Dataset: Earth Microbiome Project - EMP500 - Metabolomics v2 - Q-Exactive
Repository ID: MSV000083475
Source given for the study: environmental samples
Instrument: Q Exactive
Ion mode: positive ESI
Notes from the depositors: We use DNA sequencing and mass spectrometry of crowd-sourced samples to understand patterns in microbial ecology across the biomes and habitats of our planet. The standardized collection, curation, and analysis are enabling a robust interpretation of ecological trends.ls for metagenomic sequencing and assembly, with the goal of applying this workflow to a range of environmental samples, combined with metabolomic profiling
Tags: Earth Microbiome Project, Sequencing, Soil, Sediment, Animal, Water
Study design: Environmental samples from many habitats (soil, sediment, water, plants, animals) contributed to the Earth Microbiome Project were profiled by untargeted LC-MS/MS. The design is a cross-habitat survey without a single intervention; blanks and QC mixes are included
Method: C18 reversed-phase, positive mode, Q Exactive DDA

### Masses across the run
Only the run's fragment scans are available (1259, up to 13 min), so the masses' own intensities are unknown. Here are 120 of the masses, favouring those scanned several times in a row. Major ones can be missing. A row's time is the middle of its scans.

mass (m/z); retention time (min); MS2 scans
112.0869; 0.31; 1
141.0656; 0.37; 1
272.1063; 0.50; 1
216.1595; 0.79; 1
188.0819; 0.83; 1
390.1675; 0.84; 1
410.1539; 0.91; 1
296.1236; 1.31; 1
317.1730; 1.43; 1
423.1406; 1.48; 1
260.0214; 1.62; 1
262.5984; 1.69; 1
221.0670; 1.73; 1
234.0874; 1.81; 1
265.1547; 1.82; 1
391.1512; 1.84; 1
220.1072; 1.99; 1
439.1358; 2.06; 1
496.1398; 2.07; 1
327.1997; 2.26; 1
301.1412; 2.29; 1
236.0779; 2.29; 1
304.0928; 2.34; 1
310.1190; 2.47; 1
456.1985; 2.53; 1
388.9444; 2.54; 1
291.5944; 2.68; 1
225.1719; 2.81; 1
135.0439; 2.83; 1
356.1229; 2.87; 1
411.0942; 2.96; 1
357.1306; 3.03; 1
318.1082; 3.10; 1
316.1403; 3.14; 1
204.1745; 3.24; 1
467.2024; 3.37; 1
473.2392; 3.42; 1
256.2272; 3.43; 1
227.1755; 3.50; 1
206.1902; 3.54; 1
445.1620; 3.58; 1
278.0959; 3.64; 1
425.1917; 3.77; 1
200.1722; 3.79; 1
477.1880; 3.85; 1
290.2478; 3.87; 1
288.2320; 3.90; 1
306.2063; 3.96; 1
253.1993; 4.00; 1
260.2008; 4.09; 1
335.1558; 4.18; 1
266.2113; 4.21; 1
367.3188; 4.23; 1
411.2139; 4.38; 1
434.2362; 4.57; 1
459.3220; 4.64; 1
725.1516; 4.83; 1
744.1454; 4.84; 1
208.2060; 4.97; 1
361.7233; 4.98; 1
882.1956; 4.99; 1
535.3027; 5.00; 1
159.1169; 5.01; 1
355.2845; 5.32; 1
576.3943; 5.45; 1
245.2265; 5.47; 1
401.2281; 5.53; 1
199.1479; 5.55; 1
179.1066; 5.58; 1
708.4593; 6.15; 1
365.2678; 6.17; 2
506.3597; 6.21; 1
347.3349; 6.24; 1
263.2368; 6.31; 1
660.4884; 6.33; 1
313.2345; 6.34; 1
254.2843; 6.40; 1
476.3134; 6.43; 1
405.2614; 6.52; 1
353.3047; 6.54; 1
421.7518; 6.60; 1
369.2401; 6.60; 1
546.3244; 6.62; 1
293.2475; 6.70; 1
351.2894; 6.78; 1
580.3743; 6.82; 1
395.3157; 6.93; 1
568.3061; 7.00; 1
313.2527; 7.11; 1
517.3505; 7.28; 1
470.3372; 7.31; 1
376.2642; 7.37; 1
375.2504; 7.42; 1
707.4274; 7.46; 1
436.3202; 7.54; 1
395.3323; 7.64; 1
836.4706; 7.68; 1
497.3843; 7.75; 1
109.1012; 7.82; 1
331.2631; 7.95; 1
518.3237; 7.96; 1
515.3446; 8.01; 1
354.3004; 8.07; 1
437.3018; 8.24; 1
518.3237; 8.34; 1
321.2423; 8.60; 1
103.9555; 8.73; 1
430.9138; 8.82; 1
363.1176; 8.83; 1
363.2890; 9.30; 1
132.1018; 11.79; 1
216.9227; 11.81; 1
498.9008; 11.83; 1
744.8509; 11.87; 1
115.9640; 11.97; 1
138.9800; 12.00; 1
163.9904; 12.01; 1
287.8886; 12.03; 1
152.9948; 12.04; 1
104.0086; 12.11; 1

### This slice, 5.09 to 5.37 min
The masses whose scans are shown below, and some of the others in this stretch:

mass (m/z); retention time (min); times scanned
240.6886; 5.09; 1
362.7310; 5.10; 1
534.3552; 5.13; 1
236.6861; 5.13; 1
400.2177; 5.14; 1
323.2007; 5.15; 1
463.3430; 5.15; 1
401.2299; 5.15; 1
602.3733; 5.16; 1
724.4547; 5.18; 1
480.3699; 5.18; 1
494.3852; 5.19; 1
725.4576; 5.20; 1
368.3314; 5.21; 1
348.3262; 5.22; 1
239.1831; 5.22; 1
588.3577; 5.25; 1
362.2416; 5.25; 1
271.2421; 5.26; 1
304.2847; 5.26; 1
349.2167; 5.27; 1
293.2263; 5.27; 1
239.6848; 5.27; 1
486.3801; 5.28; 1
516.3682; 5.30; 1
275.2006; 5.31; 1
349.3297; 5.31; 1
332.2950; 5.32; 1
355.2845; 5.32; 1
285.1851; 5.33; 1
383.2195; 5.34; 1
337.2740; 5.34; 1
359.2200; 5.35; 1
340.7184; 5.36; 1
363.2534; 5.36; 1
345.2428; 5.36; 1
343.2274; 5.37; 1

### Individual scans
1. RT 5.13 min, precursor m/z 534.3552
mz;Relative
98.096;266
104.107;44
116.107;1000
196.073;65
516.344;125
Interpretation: Ion C27H53NO7P+, likely [M+H]+ of C27H52NO7P; structure open. Class: Glycerophospholipids.
Candidates for C27H52NO7P [M+H]+, with the chance of each: CCCCCCCCC=CCCCCCCCC(=O)OCC(O)COP(=O)([O-])OC1CC[N+](C)(C)C1 (in silico), p=0.15; none of these, p=0.85
Assigned peaks: m/z 516.344 C27H51NO6P+ (loss of H2O); m/z 196.073 C6H15NO4P+; m/z 116.107 C6H14NO+; m/z 104.107 C5H14NO+; m/z 98.096 C6H12N+

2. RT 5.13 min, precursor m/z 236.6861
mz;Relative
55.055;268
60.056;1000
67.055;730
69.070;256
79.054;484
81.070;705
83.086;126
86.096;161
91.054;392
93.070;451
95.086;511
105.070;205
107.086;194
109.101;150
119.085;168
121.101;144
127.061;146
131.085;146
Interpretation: Formula: undetermined. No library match.

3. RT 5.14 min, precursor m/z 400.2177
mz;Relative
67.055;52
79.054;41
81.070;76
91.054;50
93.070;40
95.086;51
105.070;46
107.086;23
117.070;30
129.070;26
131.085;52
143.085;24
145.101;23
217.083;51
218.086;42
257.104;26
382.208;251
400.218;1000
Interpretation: Ion formula probably C16H34NO10+. This spectrum alone may not be enough to confirm it.
Assigned peaks: m/z 400.218 precursor; m/z 382.208 C16H32NO9+ (loss of H2O); m/z 145.101 C11H13+; m/z 143.085 C11H11+; m/z 131.085 C10H11+; m/z 129.070 C10H9+; m/z 117.070 C9H9+; m/z 107.086 C8H11+; m/z 105.070 C8H9+; m/z 95.086 C7H11+; m/z 93.070 C7H9+; m/z 91.054 C7H7+; m/z 81.070 C6H9+; m/z 79.054 C6H7+; m/z 67.055 C5H7+

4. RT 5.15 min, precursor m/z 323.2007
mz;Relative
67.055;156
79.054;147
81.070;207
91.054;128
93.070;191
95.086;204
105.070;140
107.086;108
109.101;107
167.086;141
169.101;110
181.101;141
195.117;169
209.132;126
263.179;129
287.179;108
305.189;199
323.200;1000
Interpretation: Ion formula C22H27O2+; adduct and structure open.
Assigned peaks: m/z 323.200 precursor; m/z 305.189 C22H25O+ (loss of H2O); m/z 287.179 C22H23+ (loss of 2 H2O); m/z 263.179 C20H23+ (loss of C2H4O2); m/z 209.132 C16H17+; m/z 195.117 C15H15+; m/z 181.101 C14H13+; m/z 169.101 C13H13+; m/z 167.086 C13H11+; m/z 109.101 C8H13+; m/z 107.086 C8H11+; m/z 105.070 C8H9+; m/z 95.086 C7H11+; m/z 93.070 C7H9+; m/z 91.054 C7H7+; m/z 81.070 C6H9+; m/z 79.054 C6H7+; m/z 67.055 C5H7+

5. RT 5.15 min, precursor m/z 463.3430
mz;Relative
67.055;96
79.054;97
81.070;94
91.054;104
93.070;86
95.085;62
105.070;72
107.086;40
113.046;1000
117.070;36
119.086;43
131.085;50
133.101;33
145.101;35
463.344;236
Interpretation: Ranked ion formulas (unconfirmed): C29H43N4O+ 0.57. The first would be C29H42N4O as [M+H]+. If C29H43N4O+: fragments: 131.085 C10H11+, 119.086 C9H11+, 107.086 C8H11+, 105.070 C8H9+, 95.085 C7H11+, 93.070 C7H9+, 91.054 C7H7+, 81.070 C6H9+, 79.054 C6H7+, 67.055 C5H7+. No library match.

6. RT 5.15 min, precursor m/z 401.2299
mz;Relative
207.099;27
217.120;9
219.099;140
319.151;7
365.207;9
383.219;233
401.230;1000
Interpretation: Ion C22H34NaO5+, likely [M+Na]+ of C22H34O5; structure open.
Candidates for C22H34O5 [M+Na]+, with the chance of each: CCC=CCC1C(=O)CC(O)C1C=CC(O)CC=CCCCCCC(=O)O (in silico), p=0.11; CCC1(C(O)CC=CC2C(O)CC(=O)C2CC=CCCCC(=O)O)CCC1, p=0.07; C=CC(O)(CC=CC1C(O)CC(=O)C1CC=CCCCC(=O)O)CCCC, p=0.07; none of these, p=0.75
Assigned peaks: m/z 401.230 precursor; m/z 383.219 C22H32NaO4+ (loss of H2O); m/z 219.099 C11H16NaO3+; m/z 207.099 C10H16NaO3+

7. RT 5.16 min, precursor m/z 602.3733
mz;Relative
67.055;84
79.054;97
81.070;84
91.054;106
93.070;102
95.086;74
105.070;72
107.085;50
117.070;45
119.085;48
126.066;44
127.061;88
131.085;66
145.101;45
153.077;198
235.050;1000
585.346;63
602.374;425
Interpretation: Fragments with one fitting formula: 153.077 C6H9N4O+, 131.085 C10H11+, 105.070 C8H9+, 95.086 C7H11+, 93.070 C7H9+, 91.054 C7H7+, 81.070 C6H9+, 79.054 C6H7+, 67.055 C5H7+. Formula: undetermined. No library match.

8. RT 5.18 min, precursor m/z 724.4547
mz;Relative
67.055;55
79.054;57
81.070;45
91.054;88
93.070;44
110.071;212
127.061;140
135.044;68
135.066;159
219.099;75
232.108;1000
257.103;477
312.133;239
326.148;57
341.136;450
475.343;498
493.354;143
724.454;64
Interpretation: Fragments with one fitting formula: 135.066 C6H7N4+, 110.071 C5H8N3+, 91.054 C7H7+, 79.054 C6H7+, 67.055 C5H7+. Formula: undetermined. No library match.

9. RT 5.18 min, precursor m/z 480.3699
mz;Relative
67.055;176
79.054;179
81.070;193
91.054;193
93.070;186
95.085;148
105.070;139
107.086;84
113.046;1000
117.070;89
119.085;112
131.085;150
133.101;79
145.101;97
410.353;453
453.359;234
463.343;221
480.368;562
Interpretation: Ion C29H46N5O+, likely [M+H]+ of C29H45N5O; structure open.
Assigned peaks: m/z 480.368 precursor; m/z 463.343 C29H43N4O+ (loss of NH3); m/z 453.359 C28H45N4O+ (loss of HCN); m/z 410.353 C27H44N3+ (loss of C2H2N2O); m/z 145.101 C11H13+; m/z 133.101 C10H13+; m/z 131.085 C10H11+; m/z 119.085 C9H11+; m/z 117.070 C9H9+; m/z 107.086 C8H11+; m/z 105.070 C8H9+; m/z 95.085 C7H11+; m/z 93.070 C7H9+; m/z 91.054 C7H7+; m/z 81.070 C6H9+; m/z 79.054 C6H7+; m/z 67.055 C5H7+

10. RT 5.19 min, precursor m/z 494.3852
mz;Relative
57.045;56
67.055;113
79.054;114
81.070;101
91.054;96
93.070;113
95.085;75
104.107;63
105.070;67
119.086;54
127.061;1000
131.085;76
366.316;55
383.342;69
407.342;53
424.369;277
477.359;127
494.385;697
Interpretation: Ion formula probably C30H48N5O+.
Assigned peaks: m/z 494.385 precursor; m/z 477.359 C30H45N4O+ (loss of NH3); m/z 424.369 C28H46N3+ (loss of C2H2N2O); m/z 407.342 C28H43N2+ (loss of C2H5N3O); m/z 383.342 C26H43N2+; m/z 366.316 C26H40N+; m/z 131.085 C10H11+; m/z 127.061 C4H7N4O+; m/z 119.086 C9H11+; m/z 105.070 C8H9+; m/z 104.107 C5H14NO+; m/z 95.085 C7H11+; m/z 93.070 C7H9+; m/z 91.054 C7H7+; m/z 81.070 C6H9+; m/z 79.054 C6H7+; m/z 67.055 C5H7+; m/z 57.045 C2H5N2+

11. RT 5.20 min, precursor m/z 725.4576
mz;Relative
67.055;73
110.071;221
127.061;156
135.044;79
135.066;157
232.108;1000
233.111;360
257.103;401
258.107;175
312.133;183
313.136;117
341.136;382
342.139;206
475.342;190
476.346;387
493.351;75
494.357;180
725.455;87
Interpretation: Fragments with one fitting formula: 135.066 C6H7N4+, 110.071 C5H8N3+, 67.055 C5H7+. Formula: undetermined. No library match.

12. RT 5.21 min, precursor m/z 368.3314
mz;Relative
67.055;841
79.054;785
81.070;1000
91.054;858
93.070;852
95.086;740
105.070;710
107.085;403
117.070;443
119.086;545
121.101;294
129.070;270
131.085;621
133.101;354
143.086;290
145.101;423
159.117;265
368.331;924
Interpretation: Ion formula probably C26H42N+.
Assigned peaks: m/z 368.331 precursor; m/z 159.117 C12H15+; m/z 145.101 C11H13+; m/z 143.086 C11H11+; m/z 133.101 C10H13+; m/z 131.085 C10H11+; m/z 129.070 C10H9+; m/z 121.101 C9H13+; m/z 119.086 C9H11+; m/z 117.070 C9H9+; m/z 107.085 C8H11+; m/z 105.070 C8H9+; m/z 95.086 C7H11+; m/z 93.070 C7H9+; m/z 91.054 C7H7+; m/z 81.070 C6H9+; m/z 79.054 C6H7+; m/z 67.055 C5H7+

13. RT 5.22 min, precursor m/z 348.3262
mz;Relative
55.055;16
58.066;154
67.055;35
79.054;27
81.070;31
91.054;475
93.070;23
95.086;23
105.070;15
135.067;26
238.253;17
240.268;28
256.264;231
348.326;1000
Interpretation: Ion C23H42NO+, likely [M]+ of C23H42NO; structure open.
Candidates for C23H42NO [M]+, with the chance of each: CCCCCCCCCCCCC(O)C[N+](C)(C)Cc1ccccc1 (in silico), p=0.08; CC(O)CCCCCCCCCCCC[N+](C)(C)Cc1ccccc1 (in silico), p=0.03; none of these, p=0.89
Assigned peaks: m/z 348.326 precursor; m/z 256.264 C16H34NO+ (loss of C7H8); m/z 240.268 C16H34N+; m/z 95.086 C7H11+; m/z 93.070 C7H9+; m/z 91.054 C7H7+; m/z 81.070 C6H9+; m/z 79.054 C6H7+; m/z 67.055 C5H7+; m/z 58.066 C3H8N+

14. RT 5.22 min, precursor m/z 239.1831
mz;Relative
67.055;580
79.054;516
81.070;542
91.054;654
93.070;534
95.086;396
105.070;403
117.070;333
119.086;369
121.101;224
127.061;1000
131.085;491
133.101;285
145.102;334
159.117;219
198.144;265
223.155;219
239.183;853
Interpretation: Fragments with one fitting formula: 121.101 C9H13+, 95.086 C7H11+, 93.070 C7H9+, 81.070 C6H9+, 79.054 C6H7+, 67.055 C5H7+. Formula: undetermined. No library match.

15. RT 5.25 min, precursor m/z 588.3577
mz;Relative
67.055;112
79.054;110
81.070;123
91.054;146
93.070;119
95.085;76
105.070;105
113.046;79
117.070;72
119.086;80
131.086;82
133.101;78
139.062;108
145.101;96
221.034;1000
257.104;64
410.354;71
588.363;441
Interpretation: Ranked ion formulas (unconfirmed): C31H50N5O4S+ 0.56. If C31H50N5O4S+: fragments: 257.104 C13H13N4O2+, 145.101 C11H13+, 139.062 C5H7N4O+, 133.101 C10H13+, 131.086 C10H11+, 119.086 C9H11+, 117.070 C9H9+, 105.070 C8H9+, 95.085 C7H11+, 93.070 C7H9+, 91.054 C7H7+, 81.070 C6H9+, 79.054 C6H7+, 67.055 C5H7+. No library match.

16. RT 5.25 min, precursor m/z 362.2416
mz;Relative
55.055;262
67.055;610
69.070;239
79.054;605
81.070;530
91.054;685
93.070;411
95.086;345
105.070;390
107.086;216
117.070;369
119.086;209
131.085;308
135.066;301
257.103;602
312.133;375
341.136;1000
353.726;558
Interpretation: Fragments with one fitting formula: 135.066 C6H7N4+, 131.085 C10H11+, 119.086 C9H11+, 117.070 C9H9+, 107.086 C8H11+, 105.070 C8H9+, 95.086 C7H11+, 93.070 C7H9+, 91.054 C7H7+, 81.070 C6H9+, 79.054 C6H7+, 69.070 C5H9+, 67.055 C5H7+. Formula: undetermined. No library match.

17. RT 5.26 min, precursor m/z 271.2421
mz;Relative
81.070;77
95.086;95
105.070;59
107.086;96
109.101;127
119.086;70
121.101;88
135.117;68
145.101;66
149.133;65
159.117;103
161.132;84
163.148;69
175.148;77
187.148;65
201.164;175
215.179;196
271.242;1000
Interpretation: Ion formula C20H31+; adduct and structure open.
Assigned peaks: m/z 271.242 precursor; m/z 215.179 C16H23+ (loss of C4H8); m/z 201.164 C15H21+ (loss of C5H10); m/z 187.148 C14H19+ (loss of C6H12); m/z 175.148 C13H19+ (loss of C7H12); m/z 163.148 C12H19+; m/z 161.132 C12H17+; m/z 159.117 C12H15+; m/z 149.133 C11H17+; m/z 145.101 C11H13+; m/z 135.117 C10H15+; m/z 121.101 C9H13+; m/z 119.086 C9H11+; m/z 109.101 C8H13+; m/z 107.086 C8H11+; m/z 105.070 C8H9+; m/z 95.086 C7H11+; m/z 81.070 C6H9+

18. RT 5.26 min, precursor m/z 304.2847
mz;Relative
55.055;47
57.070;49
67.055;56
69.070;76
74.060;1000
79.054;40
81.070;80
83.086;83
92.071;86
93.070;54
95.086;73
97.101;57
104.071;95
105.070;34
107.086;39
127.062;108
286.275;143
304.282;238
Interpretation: Ion formula C17H38NO3+; adduct and structure open.
Assigned peaks: m/z 304.282 precursor; m/z 104.071 C4H10NO2+; m/z 97.101 C7H13+; m/z 95.086 C7H11+; m/z 93.070 C7H9+; m/z 92.071 C3H10NO2+; m/z 83.086 C6H11+; m/z 81.070 C6H9+; m/z 79.054 C6H7+; m/z 74.060 C3H8NO+; m/z 69.070 C5H9+; m/z 67.055 C5H7+; m/z 57.070 C4H9+; m/z 55.055 C4H7+

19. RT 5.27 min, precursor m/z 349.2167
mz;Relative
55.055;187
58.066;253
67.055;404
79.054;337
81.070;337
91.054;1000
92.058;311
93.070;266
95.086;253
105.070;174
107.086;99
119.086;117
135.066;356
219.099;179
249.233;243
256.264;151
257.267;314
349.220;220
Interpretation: Fragments with one fitting formula: 135.066 C6H7N4+, 119.086 C9H11+, 107.086 C8H11+, 105.070 C8H9+, 95.086 C7H11+, 93.070 C7H9+, 91.054 C7H7+, 81.070 C6H9+, 79.054 C6H7+, 67.055 C5H7+. Formula: undetermined. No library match.

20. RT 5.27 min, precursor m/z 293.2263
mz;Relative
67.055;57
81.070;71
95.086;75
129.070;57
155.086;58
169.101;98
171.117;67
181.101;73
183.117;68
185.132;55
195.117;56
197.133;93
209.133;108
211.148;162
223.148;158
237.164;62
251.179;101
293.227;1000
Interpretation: Level 4: C22H29+.
Assigned peaks: m/z 293.227 precursor; m/z 251.179 C19H23+ (loss of C3H6); m/z 237.164 C18H21+ (loss of C4H8); m/z 223.148 C17H19+ (loss of C5H10); m/z 211.148 C16H19+ (loss of C6H10); m/z 209.133 C16H17+ (loss of C6H12); m/z 197.133 C15H17+ (loss of C7H12); m/z 195.117 C15H15+ (loss of C7H14); m/z 185.132 C14H17+; m/z 183.117 C14H15+; m/z 181.101 C14H13+; m/z 171.117 C13H15+; m/z 169.101 C13H13+; m/z 155.086 C12H11+; m/z 129.070 C10H9+; m/z 95.086 C7H11+; m/z 81.070 C6H9+; m/z 67.055 C5H7+

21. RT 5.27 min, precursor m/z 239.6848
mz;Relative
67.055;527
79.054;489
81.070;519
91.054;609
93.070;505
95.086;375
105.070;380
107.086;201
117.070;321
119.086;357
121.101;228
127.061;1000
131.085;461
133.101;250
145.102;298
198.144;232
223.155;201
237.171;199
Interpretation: Formula: undetermined. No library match.

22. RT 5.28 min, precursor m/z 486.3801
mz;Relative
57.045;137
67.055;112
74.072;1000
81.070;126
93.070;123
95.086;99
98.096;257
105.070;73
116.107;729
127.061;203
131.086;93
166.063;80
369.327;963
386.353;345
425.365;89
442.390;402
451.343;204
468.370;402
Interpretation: Losses from the precursor: H2O to 468.370, H2O + NH3 to 451.343, CO2 to 442.390. Ranked ion formulas (unconfirmed): C28H48N5O2+ 0.86. The first would be C28H47N5O2 as [M+H]+. If C28H48N5O2+: peaks explained: 468.370 C28H46N5O+, 451.343 C28H43N4O+, 442.390 C27H48N5+, 425.365 C27H45N4+, 386.353 C25H44N3+, 369.327 C25H41N2+, 131.086 C10H11+, 127.061 C4H7N4O+, 116.107 C6H14NO+, 105.070 C8H9+, 98.096 C6H12N+, 95.086 C7H11+, 93.070 C7H9+, 81.070 C6H9+, 67.055 C5H7+, 57.045 C2H5N2+. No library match.

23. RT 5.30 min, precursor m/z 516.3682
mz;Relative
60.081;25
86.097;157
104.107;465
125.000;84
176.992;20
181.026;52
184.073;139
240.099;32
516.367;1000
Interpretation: Ion formula probably C31H50NO5+.
Assigned peaks: m/z 516.367 precursor; m/z 104.107 C5H14NO+; m/z 86.097 C5H12N+; m/z 60.081 C3H10N+

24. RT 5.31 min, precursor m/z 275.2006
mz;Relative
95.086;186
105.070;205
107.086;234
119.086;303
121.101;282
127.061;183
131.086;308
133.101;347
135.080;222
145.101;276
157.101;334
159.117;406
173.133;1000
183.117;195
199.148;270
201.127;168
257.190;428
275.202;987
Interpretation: Ion formula C18H27O2+; adduct and structure open.
Assigned peaks: m/z 275.202 precursor; m/z 257.190 C18H25O+ (loss of H2O); m/z 201.127 C14H17O+ (loss of C4H10O); m/z 199.148 C15H19+ (loss of C3H8O2); m/z 173.133 C13H17+; m/z 159.117 C12H15+; m/z 157.101 C12H13+; m/z 145.101 C11H13+; m/z 135.080 C9H11O+; m/z 133.101 C10H13+; m/z 131.086 C10H11+; m/z 121.101 C9H13+; m/z 119.086 C9H11+; m/z 107.086 C8H11+; m/z 105.070 C8H9+; m/z 95.086 C7H11+

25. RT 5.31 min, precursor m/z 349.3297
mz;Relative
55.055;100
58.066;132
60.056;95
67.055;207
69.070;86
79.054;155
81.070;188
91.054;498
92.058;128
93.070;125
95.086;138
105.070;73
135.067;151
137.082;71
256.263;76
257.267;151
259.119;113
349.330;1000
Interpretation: Ion C23H42NO+, likely [M]+ of C23H42NO; structure open. The selected precursor is its M+1 isotope peak.

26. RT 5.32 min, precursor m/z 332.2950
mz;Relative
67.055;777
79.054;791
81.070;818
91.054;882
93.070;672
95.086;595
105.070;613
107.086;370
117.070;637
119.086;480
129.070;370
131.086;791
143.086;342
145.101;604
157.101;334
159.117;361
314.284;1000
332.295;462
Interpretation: Ion formula C22H38NO+; adduct and structure open.
Assigned peaks: m/z 332.295 precursor; m/z 314.284 C22H36N+ (loss of H2O); m/z 159.117 C12H15+; m/z 157.101 C12H13+; m/z 145.101 C11H13+; m/z 143.086 C11H11+; m/z 131.086 C10H11+; m/z 129.070 C10H9+; m/z 119.086 C9H11+; m/z 117.070 C9H9+; m/z 107.086 C8H11+; m/z 105.070 C8H9+; m/z 95.086 C7H11+; m/z 93.070 C7H9+; m/z 91.054 C7H7+; m/z 81.070 C6H9+; m/z 79.054 C6H7+; m/z 67.055 C5H7+

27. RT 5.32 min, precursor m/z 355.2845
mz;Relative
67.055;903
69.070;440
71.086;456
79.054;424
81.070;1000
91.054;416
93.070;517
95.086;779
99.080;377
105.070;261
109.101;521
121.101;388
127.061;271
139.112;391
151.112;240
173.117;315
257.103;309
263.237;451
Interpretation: Ion C21H39O4+, likely [M+H]+ of C21H38O4; structure open.
Assigned peaks: m/z 263.237 C18H31O+ (loss of C3H8O3); m/z 173.117 C9H17O3+; m/z 151.112 C10H15O+; m/z 139.112 C9H15O+; m/z 121.101 C9H13+; m/z 109.101 C8H13+; m/z 105.070 C8H9+; m/z 99.080 C6H11O+; m/z 95.086 C7H11+; m/z 93.070 C7H9+; m/z 91.054 C7H7+; m/z 81.070 C6H9+; m/z 79.054 C6H7+; m/z 71.086 C5H11+; m/z 69.070 C5H9+; m/z 67.055 C5H7+

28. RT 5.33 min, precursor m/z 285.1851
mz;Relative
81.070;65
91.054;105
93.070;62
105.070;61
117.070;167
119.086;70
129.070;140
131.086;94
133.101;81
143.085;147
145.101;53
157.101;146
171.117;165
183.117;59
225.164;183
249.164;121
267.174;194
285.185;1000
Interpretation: Ion formula C19H25O2+; adduct and structure open. Possibly formed in the source.
Assigned peaks: m/z 285.185 precursor; m/z 267.174 C19H23O+ (loss of H2O); m/z 249.164 C19H21+ (loss of 2 H2O); m/z 225.164 C17H21+ (loss of C2H4O2); m/z 183.117 C14H15+; m/z 171.117 C13H15+; m/z 157.101 C12H13+; m/z 145.101 C11H13+; m/z 143.085 C11H11+; m/z 133.101 C10H13+; m/z 131.086 C10H11+; m/z 129.070 C10H9+; m/z 119.086 C9H11+; m/z 117.070 C9H9+; m/z 105.070 C8H9+; m/z 93.070 C7H9+; m/z 91.054 C7H7+; m/z 81.070 C6H9+

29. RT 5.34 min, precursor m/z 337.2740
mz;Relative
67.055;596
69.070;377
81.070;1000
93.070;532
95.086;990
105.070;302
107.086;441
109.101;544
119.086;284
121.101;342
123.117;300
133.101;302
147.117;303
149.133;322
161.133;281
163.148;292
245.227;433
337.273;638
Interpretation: Appears at about the same time as scan 27, and the two masses fit one molecule, C21H38O4, as [M+H]+ there and [M+H-H2O]+ here. So this ion is probably C21H37O3+.
Assigned peaks: m/z 337.273 precursor; m/z 245.227 C18H29+ (loss of C3H8O3); m/z 163.148 C12H19+; m/z 161.133 C12H17+; m/z 149.133 C11H17+; m/z 147.117 C11H15+; m/z 133.101 C10H13+; m/z 123.117 C9H15+; m/z 121.101 C9H13+; m/z 119.086 C9H11+; m/z 109.101 C8H13+; m/z 107.086 C8H11+; m/z 105.070 C8H9+; m/z 95.086 C7H11+; m/z 93.070 C7H9+; m/z 81.070 C6H9+; m/z 69.070 C5H9+; m/z 67.055 C5H7+

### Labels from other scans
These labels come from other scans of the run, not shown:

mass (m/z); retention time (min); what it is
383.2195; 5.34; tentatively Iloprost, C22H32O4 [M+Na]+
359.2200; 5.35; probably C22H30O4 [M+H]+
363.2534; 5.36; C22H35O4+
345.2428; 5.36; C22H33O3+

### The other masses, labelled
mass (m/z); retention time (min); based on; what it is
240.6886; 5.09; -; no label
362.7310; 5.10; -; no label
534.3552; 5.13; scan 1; probably C27H52NO7P [M+H]+
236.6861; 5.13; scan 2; no label
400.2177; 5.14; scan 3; tentatively C16H34NO10+
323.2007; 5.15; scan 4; C22H27O2+
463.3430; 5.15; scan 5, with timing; probably [M+H-NH3]+ of the molecule that gives 480.3699 (C29H45N5O)
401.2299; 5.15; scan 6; probably C22H34O5 [M+Na]+
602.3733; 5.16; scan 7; no label
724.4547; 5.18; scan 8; no label
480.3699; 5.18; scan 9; probably C29H45N5O [M+H]+
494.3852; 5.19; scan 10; tentatively C30H48N5O+
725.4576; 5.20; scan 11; no label
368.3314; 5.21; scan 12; tentatively C26H42N+
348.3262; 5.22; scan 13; probably C23H42NO [M]+
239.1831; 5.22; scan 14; no label
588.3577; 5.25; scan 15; no label
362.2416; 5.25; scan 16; no label
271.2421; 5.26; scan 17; C20H31+
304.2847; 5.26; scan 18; C17H38NO3+
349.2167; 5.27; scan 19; no label
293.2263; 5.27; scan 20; C22H29+
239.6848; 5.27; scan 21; no label
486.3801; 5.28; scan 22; no label
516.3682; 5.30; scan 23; tentatively C31H50NO5+
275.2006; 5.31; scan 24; C18H27O2+
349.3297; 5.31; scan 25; perhaps an isotope peak of C23H42NO+
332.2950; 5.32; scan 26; C22H38NO+
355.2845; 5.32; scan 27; probably C21H38O4 [M+H]+
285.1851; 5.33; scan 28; C19H25O2+
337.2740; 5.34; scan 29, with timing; probably [M+H-H2O]+ of the molecule that gives 355.2845 (C21H38O4)
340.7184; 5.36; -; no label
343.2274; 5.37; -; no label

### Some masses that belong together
- At 5.18 min, 2 masses probably come from one molecule, C29H45N5O: 480.3699 [M+H]+ and 463.3430 [M+H-NH3]+.
- At 5.32 min, 2 masses probably come from one molecule, C21H38O4: 355.2845 [M+H]+ and 337.2740 [M+H-H2O]+.